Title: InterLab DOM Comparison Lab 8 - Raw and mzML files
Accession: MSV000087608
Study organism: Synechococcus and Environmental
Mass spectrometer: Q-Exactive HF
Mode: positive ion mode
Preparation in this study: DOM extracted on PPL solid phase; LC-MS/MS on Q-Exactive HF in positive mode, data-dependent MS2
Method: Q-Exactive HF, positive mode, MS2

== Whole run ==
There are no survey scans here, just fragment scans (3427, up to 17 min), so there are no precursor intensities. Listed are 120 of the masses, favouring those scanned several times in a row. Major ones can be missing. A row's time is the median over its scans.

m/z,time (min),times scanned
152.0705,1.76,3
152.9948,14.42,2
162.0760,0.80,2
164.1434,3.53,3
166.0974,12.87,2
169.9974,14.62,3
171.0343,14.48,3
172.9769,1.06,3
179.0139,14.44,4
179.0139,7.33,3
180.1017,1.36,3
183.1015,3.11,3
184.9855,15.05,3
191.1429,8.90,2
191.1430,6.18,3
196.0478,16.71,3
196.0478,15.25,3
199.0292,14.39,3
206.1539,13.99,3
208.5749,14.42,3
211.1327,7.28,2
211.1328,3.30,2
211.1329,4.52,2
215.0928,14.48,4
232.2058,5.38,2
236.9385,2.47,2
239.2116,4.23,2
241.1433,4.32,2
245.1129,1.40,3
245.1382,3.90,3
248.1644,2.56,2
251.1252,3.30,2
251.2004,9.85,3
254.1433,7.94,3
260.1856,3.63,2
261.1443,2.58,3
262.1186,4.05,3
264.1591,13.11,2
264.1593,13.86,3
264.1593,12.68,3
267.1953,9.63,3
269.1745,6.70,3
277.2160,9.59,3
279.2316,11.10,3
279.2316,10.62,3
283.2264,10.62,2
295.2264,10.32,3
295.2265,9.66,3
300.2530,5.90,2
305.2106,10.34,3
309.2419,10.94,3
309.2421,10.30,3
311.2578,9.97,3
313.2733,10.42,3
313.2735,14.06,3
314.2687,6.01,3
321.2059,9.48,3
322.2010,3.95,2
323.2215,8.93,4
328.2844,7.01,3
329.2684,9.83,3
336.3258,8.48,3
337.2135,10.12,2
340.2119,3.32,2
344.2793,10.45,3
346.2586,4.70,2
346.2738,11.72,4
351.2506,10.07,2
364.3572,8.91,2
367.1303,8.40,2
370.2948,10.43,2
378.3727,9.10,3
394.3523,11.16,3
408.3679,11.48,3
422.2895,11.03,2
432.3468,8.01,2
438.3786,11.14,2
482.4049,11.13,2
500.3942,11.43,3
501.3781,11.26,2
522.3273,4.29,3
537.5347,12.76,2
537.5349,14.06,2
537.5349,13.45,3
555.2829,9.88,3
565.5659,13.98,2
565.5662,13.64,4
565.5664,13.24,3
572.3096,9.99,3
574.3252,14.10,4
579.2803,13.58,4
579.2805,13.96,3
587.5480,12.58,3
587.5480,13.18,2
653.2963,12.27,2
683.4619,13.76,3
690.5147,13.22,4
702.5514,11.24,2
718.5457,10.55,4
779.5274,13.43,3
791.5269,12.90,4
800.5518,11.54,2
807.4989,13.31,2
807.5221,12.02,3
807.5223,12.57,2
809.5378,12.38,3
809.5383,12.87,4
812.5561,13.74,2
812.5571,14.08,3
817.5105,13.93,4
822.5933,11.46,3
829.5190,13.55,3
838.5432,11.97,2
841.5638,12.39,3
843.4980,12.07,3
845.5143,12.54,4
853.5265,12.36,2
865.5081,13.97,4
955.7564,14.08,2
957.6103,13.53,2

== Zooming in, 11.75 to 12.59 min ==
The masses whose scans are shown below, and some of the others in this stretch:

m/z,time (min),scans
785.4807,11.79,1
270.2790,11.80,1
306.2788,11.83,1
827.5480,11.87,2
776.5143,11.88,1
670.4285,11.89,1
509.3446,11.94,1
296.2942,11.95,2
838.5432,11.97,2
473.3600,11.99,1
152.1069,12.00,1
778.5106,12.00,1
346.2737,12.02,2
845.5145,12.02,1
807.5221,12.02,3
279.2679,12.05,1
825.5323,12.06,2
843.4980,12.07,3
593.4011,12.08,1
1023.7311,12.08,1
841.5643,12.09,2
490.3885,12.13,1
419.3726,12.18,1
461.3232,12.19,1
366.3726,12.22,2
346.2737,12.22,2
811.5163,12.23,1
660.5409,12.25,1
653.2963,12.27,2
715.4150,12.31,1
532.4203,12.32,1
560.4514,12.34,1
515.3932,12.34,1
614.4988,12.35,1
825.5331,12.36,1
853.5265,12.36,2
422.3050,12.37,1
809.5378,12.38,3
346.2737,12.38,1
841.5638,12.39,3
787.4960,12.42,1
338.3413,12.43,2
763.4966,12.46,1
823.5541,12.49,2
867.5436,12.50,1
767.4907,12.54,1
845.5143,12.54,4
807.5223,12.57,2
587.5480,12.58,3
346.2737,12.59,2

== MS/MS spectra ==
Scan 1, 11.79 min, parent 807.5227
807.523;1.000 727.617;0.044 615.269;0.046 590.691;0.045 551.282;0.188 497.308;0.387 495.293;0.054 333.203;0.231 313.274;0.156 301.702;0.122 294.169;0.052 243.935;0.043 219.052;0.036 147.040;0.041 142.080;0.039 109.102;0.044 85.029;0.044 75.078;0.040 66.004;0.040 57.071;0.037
Best ion formula, uncertain: C43H76NaO12+. Estimated probability 0.69.
Fragment ions: 57.071: C4H9+ | 85.029: C4H5O2+ | 109.102: C8H13+ | 313.274: C19H37O3+ | 333.203: C18H30NaO4+ | 495.293: C25H44NaO8+ | 497.308: C25H46NaO8+ | 551.282: C27H44NaO10+ | 807.523: precursor

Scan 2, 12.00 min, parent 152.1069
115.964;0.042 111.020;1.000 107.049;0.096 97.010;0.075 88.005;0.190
Best ion formula, uncertain: C9H14NO+. Much of the strong signal is not assigned to this ion.

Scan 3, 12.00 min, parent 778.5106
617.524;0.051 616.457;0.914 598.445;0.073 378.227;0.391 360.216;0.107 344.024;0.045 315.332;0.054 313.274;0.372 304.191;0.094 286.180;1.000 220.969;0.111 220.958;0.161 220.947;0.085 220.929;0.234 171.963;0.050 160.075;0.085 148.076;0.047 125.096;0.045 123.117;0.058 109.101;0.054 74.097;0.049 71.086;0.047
Fragments with one fitting formula: 160.075 C10H10NO+, 123.117 C9H15+, 109.101 C8H13+. No confident formula. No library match.

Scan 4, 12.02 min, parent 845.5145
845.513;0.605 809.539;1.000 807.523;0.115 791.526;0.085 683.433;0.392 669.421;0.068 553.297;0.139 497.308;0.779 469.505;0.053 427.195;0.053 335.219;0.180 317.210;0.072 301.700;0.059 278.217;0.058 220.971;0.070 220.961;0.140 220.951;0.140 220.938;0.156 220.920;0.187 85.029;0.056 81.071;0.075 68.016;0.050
Precursor loses HCl to 809.539. Fragments with one fitting formula: 85.029 C4H5O2+. No confident formula. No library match.

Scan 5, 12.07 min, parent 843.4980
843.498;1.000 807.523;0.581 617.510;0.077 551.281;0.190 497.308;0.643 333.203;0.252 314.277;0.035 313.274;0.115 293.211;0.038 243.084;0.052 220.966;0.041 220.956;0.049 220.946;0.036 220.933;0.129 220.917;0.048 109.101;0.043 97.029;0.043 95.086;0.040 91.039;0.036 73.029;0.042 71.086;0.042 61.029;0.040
Precursor loses HCl to 807.523. Fragments with one fitting formula: 109.101 C8H13+, 97.029 C5H5O2+, 95.086 C7H11+, 91.039 C3H7O3+. No confident formula. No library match.

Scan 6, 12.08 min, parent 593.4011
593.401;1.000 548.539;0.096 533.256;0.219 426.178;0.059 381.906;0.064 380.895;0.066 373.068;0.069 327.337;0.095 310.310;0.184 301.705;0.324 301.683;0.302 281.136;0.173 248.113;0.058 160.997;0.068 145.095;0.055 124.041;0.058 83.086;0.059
Best ion formula, uncertain: C32H58NaO8+. Another ion of the same compound would help confirm this.

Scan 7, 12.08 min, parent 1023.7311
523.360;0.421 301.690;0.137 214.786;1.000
The ion is C56H104NaO14+. Another ion of the same compound would help confirm this. Much of the strong signal is not assigned to this ion.

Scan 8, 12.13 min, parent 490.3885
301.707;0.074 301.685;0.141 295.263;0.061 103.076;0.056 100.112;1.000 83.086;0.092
The ion is C30H52NO4+. Estimated probability 0.98.
Fragment ions: 83.086: C6H11+ | 100.112: C6H14N+ | 103.076: C5H11O2+ | 295.263: C19H35O2+

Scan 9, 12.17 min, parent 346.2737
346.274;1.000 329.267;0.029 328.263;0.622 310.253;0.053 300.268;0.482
The ion is C22H36NO2+. Estimated probability 1.00.
Fragment ions: 300.268: C21H34N+ | 310.253: C22H32N+ | 328.263: C22H34NO+ | 346.274: precursor

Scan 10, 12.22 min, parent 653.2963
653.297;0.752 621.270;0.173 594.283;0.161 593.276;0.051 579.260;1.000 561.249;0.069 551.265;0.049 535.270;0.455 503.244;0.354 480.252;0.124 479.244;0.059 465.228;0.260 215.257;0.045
Likely formula C37H40N4O7 ([M+H]+, ion C37H41N4O7+). Estimated probability 0.96. Class: Tetrapyrroles and derivatives.
Ranked candidates for C37H40N4O7 [M+H]+: 0.30 C=Cc1c(C)c2cc3nc(c4c5nc(cc6[nH]c(cc1[nH]2)c(C)c6CC)C(C)=C5C(=O)OC4(OC)C(=O)OC)C(CCC(=O)OC)C3C | 0.24 C=Cc1c2[nH]c(c1C)C=C1N=C(C(=C(O)C(=O)OC)C3=NC(=CC4=NC(=C2)C(C)=C4CC)C(C)=C3C(=O)OC)C(CCC(=O)OC)C1C | 0.03 CCC1=C(C=O)c2cc3[nH]c(cc4nc(c5c6[nH]c(cc1n2)c(C)c6C(=O)C5(OC)C(=O)OC)C(CCC(=O)OC)C4C)c(C)c3CC (in silico) | 0.43 none of these
Fragment ions: 551.265: C33H35N4O4+ | 561.249: C34H33N4O4+ | 579.260: C34H35N4O5+ | 593.276: C35H37N4O5+ | 594.283: C35H38N4O5+• | 621.270: C36H37N4O6+ | 653.297: precursor

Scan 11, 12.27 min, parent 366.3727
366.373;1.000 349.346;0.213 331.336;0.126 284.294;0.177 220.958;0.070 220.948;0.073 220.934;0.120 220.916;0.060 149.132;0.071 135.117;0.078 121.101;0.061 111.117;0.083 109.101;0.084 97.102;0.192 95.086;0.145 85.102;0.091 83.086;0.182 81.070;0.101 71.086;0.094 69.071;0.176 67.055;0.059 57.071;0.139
The ion is C24H48NO+. Estimated probability 1.00.
Fragment ions: 57.071: C4H9+ | 67.055: C5H7+ | 69.071: C5H9+ | 71.086: C5H11+ | 81.070: C6H9+ | 83.086: C6H11+ | 85.102: C6H13+ | 95.086: C7H11+ | 97.102: C7H13+ | 109.101: C8H13+ | 111.117: C8H15+ | 121.101: C9H13+ | 135.117: C10H15+ | 149.132: C11H17+ | 284.294: C18H38NO+ | 331.336: C24H43+ | 366.373: precursor

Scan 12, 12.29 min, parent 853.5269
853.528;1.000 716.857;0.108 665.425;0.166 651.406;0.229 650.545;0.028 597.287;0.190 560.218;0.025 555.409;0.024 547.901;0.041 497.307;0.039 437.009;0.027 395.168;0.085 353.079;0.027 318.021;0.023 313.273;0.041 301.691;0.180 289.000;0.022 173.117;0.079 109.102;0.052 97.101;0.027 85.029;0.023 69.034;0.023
Fragments with one fitting formula: 173.117 C9H17O3+, 109.102 C8H13+, 97.101 C7H13+, 85.029 C4H5O2+. No confident formula. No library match.

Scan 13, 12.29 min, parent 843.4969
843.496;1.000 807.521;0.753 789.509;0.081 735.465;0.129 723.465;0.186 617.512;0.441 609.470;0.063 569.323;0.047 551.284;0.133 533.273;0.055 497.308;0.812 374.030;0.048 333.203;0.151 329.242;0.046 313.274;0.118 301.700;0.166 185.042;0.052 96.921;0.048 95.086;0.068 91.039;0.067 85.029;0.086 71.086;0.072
Precursor loses HCl to 807.521. Fragments with one fitting formula: 95.086 C7H11+, 91.039 C3H7O3+, 85.029 C4H5O2+, 71.086 C5H11+. No confident formula. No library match.

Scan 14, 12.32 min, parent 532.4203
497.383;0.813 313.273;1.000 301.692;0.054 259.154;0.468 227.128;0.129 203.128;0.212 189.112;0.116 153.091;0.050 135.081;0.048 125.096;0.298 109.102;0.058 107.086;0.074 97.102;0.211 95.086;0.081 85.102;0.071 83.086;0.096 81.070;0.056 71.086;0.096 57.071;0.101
Likely formula C29H54O7 ([M+NH4]+, ion C29H58NO7+). Estimated probability 1.00.
Ranked candidates for C29H54O7 [M+NH4]+: 0.05 CCCCCCCCCCCCCCCC(=O)OCC(CO)OC(=O)CCCCCCCC(=O)OC (in silico) | 0.05 CCCCCCCCCCCCCCCC(=O)OC(CO)COC(=O)CCCCCCCC(=O)OC (in silico) | 0.90 none of these
Fragment ions: 57.071: C4H9+ | 71.086: C5H11+ | 81.070: C6H9+ | 83.086: C6H11+ | 85.102: C6H13+ | 95.086: C7H11+ | 97.102: C7H13+ | 107.086: C8H11+ | 109.102: C8H13+ | 125.096: C8H13O+ | 135.081: C9H11O+ | 153.091: C9H13O2+ | 189.112: C9H17O4+ | 203.128: C10H19O4+ | 227.128: C12H19O4+ | 259.154: C13H23O5+ | 313.273: C19H37O3+ | 497.383: C29H53O6+

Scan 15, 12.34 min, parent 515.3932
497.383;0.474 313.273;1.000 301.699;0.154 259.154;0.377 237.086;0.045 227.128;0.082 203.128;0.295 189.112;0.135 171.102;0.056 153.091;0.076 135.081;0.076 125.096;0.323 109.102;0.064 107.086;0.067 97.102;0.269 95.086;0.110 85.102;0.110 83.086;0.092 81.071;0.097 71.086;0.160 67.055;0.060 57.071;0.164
Elutes with scan 14, and together they fit one molecule, C29H54O7, as [M+NH4]+ there and [M+H]+ here. That would make the ion C29H55O7+.
Ranked candidates for C29H54O7 [M+H]+: 0.06 CCCCCCCCCCCCCCCC(=O)OCC(CO)OC(=O)CCCCCCCC(=O)OC (in silico) | 0.05 CCCCCCCCCCCCCCCC(=O)OC(CO)COC(=O)CCCCCCCC(=O)OC (in silico) | 0.89 none of these
Fragment ions: 57.071: C4H9+ | 67.055: C5H7+ | 71.086: C5H11+ | 81.071: C6H9+ | 83.086: C6H11+ | 85.102: C6H13+ | 95.086: C7H11+ | 97.102: C7H13+ | 107.086: C8H11+ | 109.102: C8H13+ | 125.096: C8H13O+ | 135.081: C9H11O+ | 153.091: C9H13O2+ | 171.102: C9H15O3+ | 189.112: C9H17O4+ | 203.128: C10H19O4+ | 227.128: C12H19O4+ | 259.154: C13H23O5+ | 313.273: C19H37O3+ | 497.383: C29H53O6+

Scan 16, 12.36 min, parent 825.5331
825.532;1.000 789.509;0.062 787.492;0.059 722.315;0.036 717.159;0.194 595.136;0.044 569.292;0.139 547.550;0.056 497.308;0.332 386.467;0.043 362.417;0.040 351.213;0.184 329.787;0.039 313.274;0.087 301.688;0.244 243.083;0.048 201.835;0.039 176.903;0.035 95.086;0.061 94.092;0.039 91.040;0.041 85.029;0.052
Fragments with one fitting formula: 95.086 C7H11+, 85.029 C4H5O2+. No confident formula. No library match.

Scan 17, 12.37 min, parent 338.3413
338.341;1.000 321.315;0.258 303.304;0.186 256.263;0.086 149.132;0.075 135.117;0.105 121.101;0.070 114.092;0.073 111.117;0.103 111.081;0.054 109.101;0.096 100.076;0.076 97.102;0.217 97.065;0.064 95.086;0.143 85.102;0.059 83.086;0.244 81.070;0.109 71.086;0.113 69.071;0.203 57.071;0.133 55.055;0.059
Likely formula C22H43NO ([M+H]+, ion C22H44NO+). Estimated probability 0.95. Class: Fatty Acyls.
Fragment ions: 55.055: C4H7+ | 57.071: C4H9+ | 69.071: C5H9+ | 71.086: C5H11+ | 81.070: C6H9+ | 83.086: C6H11+ | 85.102: C6H13+ | 95.086: C7H11+ | 97.065: C6H9O+ | 97.102: C7H13+ | 100.076: C5H10NO+ | 109.101: C8H13+ | 111.081: C7H11O+ | 111.117: C8H15+ | 114.092: C6H12NO+ | 121.101: C9H13+ | 135.117: C10H15+ | 149.132: C11H17+ | 256.263: C16H34NO+ | 303.304: C22H39+ | 321.315: C22H41O+ | 338.341: precursor

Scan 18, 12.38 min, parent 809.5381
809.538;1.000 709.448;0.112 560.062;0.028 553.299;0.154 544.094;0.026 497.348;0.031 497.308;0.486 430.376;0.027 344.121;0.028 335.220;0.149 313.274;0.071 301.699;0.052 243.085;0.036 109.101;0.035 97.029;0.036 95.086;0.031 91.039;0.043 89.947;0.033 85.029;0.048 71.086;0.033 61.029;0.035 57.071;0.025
Fragments with one fitting formula: 109.101 C8H13+, 97.029 C5H5O2+, 95.086 C7H11+, 91.039 C3H7O3+, 85.029 C4H5O2+. No confident formula. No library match.

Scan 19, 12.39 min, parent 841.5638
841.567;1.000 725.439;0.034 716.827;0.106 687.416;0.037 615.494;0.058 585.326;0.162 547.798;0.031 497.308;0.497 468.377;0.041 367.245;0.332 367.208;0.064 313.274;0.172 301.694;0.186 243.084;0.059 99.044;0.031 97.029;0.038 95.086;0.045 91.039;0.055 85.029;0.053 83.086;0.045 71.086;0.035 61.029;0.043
Likely formula C44H82O13 ([M+Na]+, ion C44H82NaO13+). Estimated probability 0.78. Class: Saccharolipids.
Fragment ions: 61.029: C2H5O2+ | 71.086: C5H11+ | 83.086: C6H11+ | 85.029: C4H5O2+ | 91.039: C3H7O3+ | 95.086: C7H11+ | 97.029: C5H5O2+ | 99.044: C5H7O2+ | 243.084: C9H16NaO6+ | 313.274: C19H37O3+ | 367.245: C19H36NaO5+ | 497.308: C25H46NaO8+ | 585.326: C28H50NaO11+ | 841.567: precursor

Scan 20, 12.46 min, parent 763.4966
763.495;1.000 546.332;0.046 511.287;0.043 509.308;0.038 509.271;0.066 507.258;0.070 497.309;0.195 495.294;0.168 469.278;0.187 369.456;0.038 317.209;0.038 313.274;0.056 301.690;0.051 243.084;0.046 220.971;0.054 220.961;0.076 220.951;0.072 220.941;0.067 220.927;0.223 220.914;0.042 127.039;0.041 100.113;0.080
Fragments with one fitting formula: 127.039 C6H7O3+, 100.113 C6H14N+. No confident formula. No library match.

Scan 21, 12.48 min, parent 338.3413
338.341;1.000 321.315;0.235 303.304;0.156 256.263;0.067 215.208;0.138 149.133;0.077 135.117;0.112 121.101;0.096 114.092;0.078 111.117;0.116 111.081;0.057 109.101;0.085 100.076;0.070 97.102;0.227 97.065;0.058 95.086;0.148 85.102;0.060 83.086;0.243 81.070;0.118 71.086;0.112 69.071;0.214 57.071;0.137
Tentatively the lipid FA 22:1 amide (C22H43NO, [M+H]+). Estimated probability 0.58.
Fragment ions: 57.071: C4H9+ | 69.071: C5H9+ | 71.086: C5H11+ | 81.070: C6H9+ | 83.086: C6H11+ | 85.102: C6H13+ | 95.086: C7H11+ | 97.065: C6H9O+ | 97.102: C7H13+ | 100.076: C5H10NO+ | 109.101: C8H13+ | 111.081: C7H11O+ | 111.117: C8H15+ | 114.092: C6H12NO+ | 121.101: C9H13+ | 135.117: C10H15+ | 149.133: C11H17+ | 256.263: C16H34NO+ | 303.304: C22H39+ | 321.315: C22H41O+ | 338.341: precursor

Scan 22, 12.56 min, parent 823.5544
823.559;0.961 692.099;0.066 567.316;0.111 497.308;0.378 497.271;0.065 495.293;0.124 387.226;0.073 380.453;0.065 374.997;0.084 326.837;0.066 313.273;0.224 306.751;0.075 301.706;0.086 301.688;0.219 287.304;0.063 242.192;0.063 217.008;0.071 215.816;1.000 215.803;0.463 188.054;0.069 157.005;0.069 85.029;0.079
Best ion formula, uncertain: C44H80NaO12+. Another ion of the same compound would help confirm this.

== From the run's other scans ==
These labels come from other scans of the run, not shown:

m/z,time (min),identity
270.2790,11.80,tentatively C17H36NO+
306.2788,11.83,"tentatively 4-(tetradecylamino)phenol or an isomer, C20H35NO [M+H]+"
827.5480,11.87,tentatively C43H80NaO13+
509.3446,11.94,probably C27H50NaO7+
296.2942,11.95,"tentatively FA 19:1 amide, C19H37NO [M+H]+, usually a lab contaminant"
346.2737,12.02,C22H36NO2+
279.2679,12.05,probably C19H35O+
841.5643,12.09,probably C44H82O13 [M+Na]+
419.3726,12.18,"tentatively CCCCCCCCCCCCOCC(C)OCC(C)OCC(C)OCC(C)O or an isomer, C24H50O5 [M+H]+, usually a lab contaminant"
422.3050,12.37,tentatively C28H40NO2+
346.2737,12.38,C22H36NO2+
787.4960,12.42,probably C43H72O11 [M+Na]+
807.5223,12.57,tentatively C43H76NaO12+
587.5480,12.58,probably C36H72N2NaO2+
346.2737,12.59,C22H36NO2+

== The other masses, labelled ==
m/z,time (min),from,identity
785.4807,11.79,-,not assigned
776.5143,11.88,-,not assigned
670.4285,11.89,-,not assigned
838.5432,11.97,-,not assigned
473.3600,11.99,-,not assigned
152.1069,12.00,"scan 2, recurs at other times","tentatively C9H14NO+ (the spectrum may be mixed) (perhaps background, or a peak's tail)"
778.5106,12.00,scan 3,not assigned
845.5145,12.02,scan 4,not assigned
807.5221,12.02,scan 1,tentatively C43H76NaO12+
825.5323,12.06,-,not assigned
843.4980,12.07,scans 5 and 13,not assigned
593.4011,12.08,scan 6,tentatively C32H58NaO8+
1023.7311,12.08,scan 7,probably C56H104NaO14+ (the spectrum may be mixed)
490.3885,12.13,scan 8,C30H52NO4+
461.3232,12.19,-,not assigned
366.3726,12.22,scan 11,C24H48NO+
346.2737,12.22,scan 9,C22H36NO2+
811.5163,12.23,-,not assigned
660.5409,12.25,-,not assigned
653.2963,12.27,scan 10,probably C37H40N4O7 [M+H]+
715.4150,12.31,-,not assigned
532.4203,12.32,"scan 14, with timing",probably [M+NH4]+ of the molecule that gives 515.3932 (C29H54O7)
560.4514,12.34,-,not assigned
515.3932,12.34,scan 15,probably C29H54O7 [M+H]+
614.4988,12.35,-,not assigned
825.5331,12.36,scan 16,not assigned
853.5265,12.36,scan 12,not assigned
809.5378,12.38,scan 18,not assigned
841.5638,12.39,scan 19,probably C44H82O13 [M+Na]+
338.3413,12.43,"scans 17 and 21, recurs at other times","tentatively FA 22:1 amide, C22H43NO [M+H]+, usually a lab contaminant (perhaps background, or a peak's tail)"
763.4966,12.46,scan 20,not assigned
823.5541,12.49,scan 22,tentatively C44H80NaO12+
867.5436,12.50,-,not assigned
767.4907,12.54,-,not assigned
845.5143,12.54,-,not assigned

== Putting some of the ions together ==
- At 12.34 min, 2 masses probably come from one molecule, C29H54O7: 515.3932 [M+H]+ and 532.4203 [M+NH4]+.